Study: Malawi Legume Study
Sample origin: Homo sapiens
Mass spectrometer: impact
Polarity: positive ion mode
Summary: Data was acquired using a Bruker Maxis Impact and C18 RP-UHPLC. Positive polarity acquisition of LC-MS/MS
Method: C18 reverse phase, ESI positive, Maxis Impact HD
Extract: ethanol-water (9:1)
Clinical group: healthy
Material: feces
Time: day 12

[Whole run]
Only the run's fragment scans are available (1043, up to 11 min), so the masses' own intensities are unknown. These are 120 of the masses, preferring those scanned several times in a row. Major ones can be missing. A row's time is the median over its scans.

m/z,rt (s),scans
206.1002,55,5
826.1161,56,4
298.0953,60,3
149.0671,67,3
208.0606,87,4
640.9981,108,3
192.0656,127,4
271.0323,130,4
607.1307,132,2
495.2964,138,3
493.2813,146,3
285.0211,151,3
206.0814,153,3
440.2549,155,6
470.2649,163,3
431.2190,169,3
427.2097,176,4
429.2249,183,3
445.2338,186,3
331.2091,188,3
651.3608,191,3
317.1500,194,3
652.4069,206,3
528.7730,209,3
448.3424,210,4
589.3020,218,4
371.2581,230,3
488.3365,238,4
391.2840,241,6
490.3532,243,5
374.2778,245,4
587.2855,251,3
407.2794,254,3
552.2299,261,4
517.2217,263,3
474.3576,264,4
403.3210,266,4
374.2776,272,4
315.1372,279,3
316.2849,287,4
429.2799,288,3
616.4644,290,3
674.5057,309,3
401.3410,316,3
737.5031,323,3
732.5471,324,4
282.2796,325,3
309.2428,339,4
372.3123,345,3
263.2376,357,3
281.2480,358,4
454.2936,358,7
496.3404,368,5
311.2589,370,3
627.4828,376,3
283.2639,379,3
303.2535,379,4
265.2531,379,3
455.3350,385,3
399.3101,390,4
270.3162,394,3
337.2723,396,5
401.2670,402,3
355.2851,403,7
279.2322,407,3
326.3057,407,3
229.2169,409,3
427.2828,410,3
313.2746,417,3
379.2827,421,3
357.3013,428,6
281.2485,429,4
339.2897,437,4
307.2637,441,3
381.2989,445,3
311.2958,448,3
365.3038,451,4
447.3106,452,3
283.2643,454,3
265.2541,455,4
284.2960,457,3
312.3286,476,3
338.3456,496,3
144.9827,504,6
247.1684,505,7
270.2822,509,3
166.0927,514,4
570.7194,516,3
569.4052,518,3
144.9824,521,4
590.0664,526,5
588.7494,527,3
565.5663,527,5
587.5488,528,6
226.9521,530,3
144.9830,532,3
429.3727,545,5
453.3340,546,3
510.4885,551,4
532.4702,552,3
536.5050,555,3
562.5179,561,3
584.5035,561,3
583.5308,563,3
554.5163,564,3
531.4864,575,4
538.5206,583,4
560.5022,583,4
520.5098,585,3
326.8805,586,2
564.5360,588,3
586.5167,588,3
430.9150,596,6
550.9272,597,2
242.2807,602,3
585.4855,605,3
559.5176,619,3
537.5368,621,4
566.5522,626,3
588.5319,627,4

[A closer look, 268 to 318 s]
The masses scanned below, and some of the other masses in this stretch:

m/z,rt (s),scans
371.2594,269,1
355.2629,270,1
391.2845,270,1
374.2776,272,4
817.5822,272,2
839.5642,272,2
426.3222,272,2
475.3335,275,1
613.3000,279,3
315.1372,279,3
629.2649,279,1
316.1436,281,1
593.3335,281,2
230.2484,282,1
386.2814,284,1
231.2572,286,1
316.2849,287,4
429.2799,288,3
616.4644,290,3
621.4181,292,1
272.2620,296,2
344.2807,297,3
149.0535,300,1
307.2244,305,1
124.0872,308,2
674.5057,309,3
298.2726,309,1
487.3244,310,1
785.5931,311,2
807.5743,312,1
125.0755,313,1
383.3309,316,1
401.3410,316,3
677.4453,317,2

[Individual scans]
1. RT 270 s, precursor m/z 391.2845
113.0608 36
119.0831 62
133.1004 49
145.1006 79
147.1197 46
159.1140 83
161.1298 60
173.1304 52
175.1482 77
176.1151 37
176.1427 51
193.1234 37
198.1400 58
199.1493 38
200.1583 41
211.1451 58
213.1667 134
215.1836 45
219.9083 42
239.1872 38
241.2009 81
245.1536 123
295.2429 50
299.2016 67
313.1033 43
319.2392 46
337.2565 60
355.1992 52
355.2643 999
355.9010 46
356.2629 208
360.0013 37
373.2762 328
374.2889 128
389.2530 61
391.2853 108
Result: The ion is C24H39O4+. A better scan would help confirm this. (p = 0.97).
Peaks: 133.1004 C10H13+ | 145.1006 C11H13+ | 175.1482 C13H19+ | 245.1536 C16H21O2+ | 295.2429 C22H31+ | 355.2643 C24H35O2+ | 391.2853 C24H39O4+ (precursor)

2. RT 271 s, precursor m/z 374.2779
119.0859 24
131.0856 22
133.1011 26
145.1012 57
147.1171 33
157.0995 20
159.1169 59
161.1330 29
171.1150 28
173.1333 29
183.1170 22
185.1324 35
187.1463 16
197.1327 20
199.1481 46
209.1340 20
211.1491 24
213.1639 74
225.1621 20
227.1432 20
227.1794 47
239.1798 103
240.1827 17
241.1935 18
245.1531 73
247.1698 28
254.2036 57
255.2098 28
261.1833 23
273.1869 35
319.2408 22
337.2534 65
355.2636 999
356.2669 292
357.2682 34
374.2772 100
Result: Fragments with one fitting formula: 159.1169 C12H15+, 145.1012 C11H13+.

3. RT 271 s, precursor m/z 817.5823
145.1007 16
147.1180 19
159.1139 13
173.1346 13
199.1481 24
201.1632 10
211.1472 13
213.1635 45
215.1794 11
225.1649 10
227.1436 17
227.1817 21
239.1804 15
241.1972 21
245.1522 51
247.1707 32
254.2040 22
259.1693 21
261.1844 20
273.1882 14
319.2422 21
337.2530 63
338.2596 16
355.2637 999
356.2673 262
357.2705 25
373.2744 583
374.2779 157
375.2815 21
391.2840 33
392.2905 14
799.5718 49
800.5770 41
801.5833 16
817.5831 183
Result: The ion is C48H81O10+. (p = 1.00). Class: Steroids and steroid derivatives.
Peaks: 213.1635 C16H21+ | 245.1522 C16H21O2+ | 337.2530 C24H33O+ | 355.2637 C24H35O2+ | 373.2744 C24H37O3+ | 799.5718 C48H79O9+ | 817.5831 C48H81O10+ (precursor)

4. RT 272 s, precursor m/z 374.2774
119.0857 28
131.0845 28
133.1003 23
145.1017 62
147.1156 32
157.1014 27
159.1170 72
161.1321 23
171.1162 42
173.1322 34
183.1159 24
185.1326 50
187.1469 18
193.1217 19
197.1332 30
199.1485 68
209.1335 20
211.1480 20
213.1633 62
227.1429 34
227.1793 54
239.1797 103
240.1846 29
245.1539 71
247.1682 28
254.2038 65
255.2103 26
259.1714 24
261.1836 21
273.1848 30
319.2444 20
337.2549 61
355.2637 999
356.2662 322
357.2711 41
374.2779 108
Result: Fragments with one fitting formula: 159.1170 C12H15+, 145.1017 C11H13+.

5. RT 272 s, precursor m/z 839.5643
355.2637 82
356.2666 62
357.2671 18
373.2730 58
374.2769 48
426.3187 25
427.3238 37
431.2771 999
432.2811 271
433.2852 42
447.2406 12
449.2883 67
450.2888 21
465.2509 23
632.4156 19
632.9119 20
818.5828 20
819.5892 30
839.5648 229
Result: The ion is C48H80NaO10+. (p = 1.00).
Peaks: 355.2637 C24H35O2+ | 839.5648 C48H80NaO10+ (precursor)

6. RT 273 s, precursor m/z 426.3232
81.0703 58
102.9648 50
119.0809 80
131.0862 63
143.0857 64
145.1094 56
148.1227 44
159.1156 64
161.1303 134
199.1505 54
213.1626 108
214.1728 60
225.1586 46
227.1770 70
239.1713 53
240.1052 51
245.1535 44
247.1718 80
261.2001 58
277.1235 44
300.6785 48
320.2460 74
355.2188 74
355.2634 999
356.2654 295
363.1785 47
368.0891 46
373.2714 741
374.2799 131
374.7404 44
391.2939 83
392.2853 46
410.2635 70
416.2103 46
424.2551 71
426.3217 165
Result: Likely cholic acid, CC(CCC(=O)O)C1CCC2C3C(O)CC4CC(O)CCC4(C)C3CC(O)C12C or a close isomer (C24H40O5, [M+NH4]+). (p = 0.88).
Candidates for C24H40O5 [M+NH4]+, with the chance of each: cholic acid, CC(CCC(=O)O)C1CCC2C3C(O)CC4CC(O)CCC4(C)C3CC(O)C12C 0.28 | 1,3,12-Trihydroxycholan-24-oic acid, CC(CCC(=O)O)C1CCC2C3CCC4CC(O)CC(O)C4(C)C3CC(O)C12C 0.11 | 1beta,3alpha,7alpha-Trihydroxy-5beta-cholan-24-oic Acid, CC(CCC(=O)O)C1CCC2C3C(O)CC4CC(O)CC(O)C4(C)C3CCC12C 0.06 | 6a,12a-Dihydroxylithocholic acid, CC(CCC(=O)O)C1CCC2C3CC(O)C4CC(O)CCC4(C)C3CC(O)C12C 0.05 | avicholic acid, CC(CCC(=O)O)C1C(O)CC2C3C(O)CC4CC(O)CCC4(C)C3CCC21C 0.04 | something else 0.46
Peaks: 81.0703 C6H9+ | 131.0862 C10H11+ | 143.0857 C11H11+ | 213.1626 C16H21+ | 355.2634 C24H35O2+ | 374.2799 C24H38O3+• | 426.3217 C24H44NO5+ (precursor)

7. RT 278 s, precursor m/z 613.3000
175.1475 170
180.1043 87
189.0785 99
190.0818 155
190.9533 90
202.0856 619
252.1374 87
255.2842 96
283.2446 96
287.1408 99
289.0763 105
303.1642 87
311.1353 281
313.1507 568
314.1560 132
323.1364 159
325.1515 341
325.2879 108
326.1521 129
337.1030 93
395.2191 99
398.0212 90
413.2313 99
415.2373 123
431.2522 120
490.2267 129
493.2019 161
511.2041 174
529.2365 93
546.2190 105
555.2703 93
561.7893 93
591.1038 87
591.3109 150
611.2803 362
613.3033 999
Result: Best ion formula, uncertain: C33H42N4NaO6+. A better scan would help confirm this. (p = 0.78).
Peaks: 175.1475 C13H19+ | 189.0785 C11H11NO2+• | 190.0818 C6H12N3O4+ | 202.0856 C12H12NO2+ | 252.1374 C17H18NO+ | 287.1408 C19H20NaO+ | 303.1642 C10H24N4NaO5+ | 490.2267 C32H30N2O3+• | 613.3033 C33H42N4NaO6+ (precursor)

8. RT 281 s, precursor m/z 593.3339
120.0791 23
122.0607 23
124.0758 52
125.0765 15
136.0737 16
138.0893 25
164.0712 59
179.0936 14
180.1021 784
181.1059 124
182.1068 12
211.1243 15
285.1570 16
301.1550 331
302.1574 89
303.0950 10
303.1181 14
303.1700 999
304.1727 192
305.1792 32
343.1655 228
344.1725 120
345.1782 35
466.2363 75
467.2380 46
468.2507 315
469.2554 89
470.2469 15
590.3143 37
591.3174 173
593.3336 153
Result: Ion C33H45N4O6+, likely [M+H]+ of C33H44N4O6; structure open. (p = 0.99). Class: Tetrapyrroles and derivatives.
Candidates for C33H44N4O6 [M+H]+, with the chance of each: Urobilinogen, CCC1=C(C)C(Cc2[nH]c(Cc3[nH]c(CC4NC(=O)C(C)=C4CC)c(C)c3CCC(=O)O)c(CCC(=O)O)c2C)NC1=O 0.47 | CCC1=C(C)C(Cc2[nH]c(Cc3[nH]c(CC4NC(=O)C(CC)=C4C)c(C)c3CCC(=O)O)c(CCC(=O)O)c2C)NC1=O 0.14 | something else 0.39
Peaks: 124.0758 C7H10NO+ | 164.0712 C9H10NO2+ | 180.1021 C10H14NO2+ | 301.1550 C17H21N2O3+ | 303.1700 C17H23N2O3+ | 343.1655 C19H23N2O4+ | 344.1725 C19H24N2O4+• | 593.3336 C33H45N4O6+ (precursor)

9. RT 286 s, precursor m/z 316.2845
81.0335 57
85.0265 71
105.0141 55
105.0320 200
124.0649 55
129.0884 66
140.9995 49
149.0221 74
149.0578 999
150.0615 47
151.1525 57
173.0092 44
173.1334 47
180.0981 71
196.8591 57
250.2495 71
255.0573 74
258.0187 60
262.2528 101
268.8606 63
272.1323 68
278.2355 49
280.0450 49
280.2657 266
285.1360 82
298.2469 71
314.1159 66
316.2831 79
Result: The ion is C18H38NO3+. A better scan would help confirm this. Some main peaks are unassigned, so the spectrum may be mixed.

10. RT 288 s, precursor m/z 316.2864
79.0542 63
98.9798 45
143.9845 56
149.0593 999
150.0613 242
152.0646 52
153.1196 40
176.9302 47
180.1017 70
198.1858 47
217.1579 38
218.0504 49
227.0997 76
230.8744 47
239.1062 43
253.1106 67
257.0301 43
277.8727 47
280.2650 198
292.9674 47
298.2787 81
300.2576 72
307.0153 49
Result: The ion is C18H38NO3+. A better scan would help confirm this.

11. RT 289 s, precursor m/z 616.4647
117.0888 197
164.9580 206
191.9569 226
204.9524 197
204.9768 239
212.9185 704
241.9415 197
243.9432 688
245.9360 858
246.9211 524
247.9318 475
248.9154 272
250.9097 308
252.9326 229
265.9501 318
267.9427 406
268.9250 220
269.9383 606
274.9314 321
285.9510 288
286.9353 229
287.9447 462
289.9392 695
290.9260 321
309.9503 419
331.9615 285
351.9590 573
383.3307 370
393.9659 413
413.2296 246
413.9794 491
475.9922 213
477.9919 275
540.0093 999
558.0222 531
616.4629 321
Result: Best ion formula, uncertain: C30H66NO11+. A better scan would help confirm this. Some main peaks are unassigned, so the spectrum may be mixed.

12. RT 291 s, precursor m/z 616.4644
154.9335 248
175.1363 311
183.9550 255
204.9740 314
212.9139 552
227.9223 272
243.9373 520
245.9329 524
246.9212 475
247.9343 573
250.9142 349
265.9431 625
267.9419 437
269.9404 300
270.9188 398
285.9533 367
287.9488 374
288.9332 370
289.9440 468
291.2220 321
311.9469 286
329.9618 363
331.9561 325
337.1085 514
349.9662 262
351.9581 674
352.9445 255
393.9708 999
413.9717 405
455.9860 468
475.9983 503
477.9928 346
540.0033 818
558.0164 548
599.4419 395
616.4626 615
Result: The ion is C30H66NO11+. A better scan would help confirm this. Some main peaks are unassigned, so the spectrum may be mixed.

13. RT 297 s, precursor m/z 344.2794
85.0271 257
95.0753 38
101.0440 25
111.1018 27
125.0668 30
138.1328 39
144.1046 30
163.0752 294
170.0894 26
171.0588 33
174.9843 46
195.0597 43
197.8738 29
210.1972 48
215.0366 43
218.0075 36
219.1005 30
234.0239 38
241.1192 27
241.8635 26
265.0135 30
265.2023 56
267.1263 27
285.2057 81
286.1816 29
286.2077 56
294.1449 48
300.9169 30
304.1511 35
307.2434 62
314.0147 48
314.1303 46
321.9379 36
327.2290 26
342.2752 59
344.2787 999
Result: Best ion formula, uncertain: C19H38NO4+.

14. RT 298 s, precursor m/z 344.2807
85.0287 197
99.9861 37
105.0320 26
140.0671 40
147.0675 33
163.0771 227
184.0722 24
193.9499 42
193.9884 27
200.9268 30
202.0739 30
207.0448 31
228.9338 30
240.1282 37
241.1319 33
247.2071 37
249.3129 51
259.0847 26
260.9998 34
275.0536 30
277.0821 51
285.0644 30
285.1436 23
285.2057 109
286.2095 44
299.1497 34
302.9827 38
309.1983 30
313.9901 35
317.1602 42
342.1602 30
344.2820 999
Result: Neutral losses: C3H9N to 285.2057. Fragments with one fitting formula: 85.0287 C4H5O2+.

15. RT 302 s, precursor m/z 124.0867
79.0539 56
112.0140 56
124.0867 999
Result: The ion is C6H10N3+.

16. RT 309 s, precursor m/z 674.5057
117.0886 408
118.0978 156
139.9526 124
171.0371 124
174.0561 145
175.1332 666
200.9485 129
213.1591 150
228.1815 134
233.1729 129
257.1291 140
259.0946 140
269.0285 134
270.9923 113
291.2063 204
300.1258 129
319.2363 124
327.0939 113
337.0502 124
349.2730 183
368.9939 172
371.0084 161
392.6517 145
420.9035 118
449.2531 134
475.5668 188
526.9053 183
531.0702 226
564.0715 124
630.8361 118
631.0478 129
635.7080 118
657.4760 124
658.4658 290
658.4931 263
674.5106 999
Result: Neutral losses: NH3 to 657.4760. Fragments with one fitting formula: 118.0978 C4H12N3O+.

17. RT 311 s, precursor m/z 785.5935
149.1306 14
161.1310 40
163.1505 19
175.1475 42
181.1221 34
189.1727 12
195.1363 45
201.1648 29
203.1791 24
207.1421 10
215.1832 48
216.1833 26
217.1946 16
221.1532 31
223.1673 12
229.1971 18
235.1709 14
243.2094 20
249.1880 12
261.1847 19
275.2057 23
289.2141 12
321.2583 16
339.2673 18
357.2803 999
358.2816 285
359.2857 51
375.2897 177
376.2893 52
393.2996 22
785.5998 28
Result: The ion is C48H81O8+. (p = 1.00).
Peaks: 175.1475 C13H19+ | 357.2803 C24H37O2+ | 375.2897 C24H39O3+ | 785.5998 C48H81O8+ (precursor)

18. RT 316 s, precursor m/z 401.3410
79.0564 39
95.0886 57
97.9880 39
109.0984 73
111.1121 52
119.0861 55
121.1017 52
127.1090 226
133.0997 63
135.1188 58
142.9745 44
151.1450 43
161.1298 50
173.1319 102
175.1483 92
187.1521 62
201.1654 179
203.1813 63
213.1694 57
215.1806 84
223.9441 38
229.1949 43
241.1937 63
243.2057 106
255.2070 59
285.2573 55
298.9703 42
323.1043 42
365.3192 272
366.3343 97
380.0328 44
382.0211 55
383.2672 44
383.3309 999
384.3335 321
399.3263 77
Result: The ion is C27H45O2+. (p = 1.00).
Candidates for C27H44O2 [M+H]+, with the chance of each: alfacalcidol, C=C1C(=CC=C2CCCC3(C)C2CCC3C(C)CCCC(C)C)CC(O)CC1O 0.27 | cholesta-5,7-dien-3beta,25-diol, CC(CCCC(C)(C)O)C1CCC2C3=CC=C4CC(O)CCC4(C)C3CCC21C 0.18 | 3beta-hydroxy-5-cholesten-26-al, CC(C=O)CCCC(C)C1CCC2C3CC=C4CC(O)CCC4(C)C3CCC12C 0.11 | 20S-hydroxycholecalciferol, C=C1CCC(O)CC1=CC=C1CCCC2(C)C1CCC2C(C)(O)CCCC(C)C 0.04 | something else 0.40
Peaks: 119.0861 C9H11+ | 121.1017 C9H13+ | 173.1319 C13H17+ | 175.1483 C13H19+ | 215.1806 C16H23+ | 229.1949 C17H25+ | 241.1937 C18H25+ | 285.2573 C21H33+ | 365.3192 C27H41+ | 383.3309 C27H43O+

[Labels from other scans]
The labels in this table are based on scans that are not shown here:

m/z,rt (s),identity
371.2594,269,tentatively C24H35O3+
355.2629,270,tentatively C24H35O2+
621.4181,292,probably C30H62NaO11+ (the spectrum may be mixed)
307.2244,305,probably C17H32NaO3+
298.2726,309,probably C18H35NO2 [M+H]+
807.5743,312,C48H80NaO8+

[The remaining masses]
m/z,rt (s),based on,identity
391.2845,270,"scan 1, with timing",probably [M+H-H2O]+ of the molecule that gives 426.3222 (likely cholic acid or an isomer)
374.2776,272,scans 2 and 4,unassigned
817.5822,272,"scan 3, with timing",probably [2M+H]+ of the molecule that gives 426.3222 (likely cholic acid or an isomer)
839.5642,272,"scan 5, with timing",probably [2M+Na]+ of the molecule that gives 426.3222 (likely cholic acid or an isomer)
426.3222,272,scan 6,"likely cholic acid or an isomer, C24H40O5 [M+NH4]+"
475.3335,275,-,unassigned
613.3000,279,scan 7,tentatively C33H42N4NaO6+
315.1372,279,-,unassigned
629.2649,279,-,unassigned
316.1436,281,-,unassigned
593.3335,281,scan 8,probably C33H44N4O6 [M+H]+
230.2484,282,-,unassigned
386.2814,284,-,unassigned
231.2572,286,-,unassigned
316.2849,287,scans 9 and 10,probably C18H38NO3+ (the spectrum may be mixed)
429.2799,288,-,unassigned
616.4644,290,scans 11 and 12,tentatively C30H66NO11+ (the spectrum may be mixed)
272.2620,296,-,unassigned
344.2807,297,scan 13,tentatively C19H38NO4+
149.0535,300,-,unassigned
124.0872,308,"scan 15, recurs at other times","probably C6H10N3+ (perhaps background, or a peak's tail)"
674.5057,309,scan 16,unassigned
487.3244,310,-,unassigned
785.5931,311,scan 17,C48H81O8+
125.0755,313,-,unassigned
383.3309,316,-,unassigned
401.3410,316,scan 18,C27H45O2+
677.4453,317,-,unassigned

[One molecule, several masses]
- At 272 s, 4 masses probably come from one molecule, likely cholic acid or an isomer (C24H40O5): 426.3222 [M+NH4]+, 391.2845 [M+H-H2O]+, 817.5822 [2M+H]+ and 839.5642 [2M+Na]+.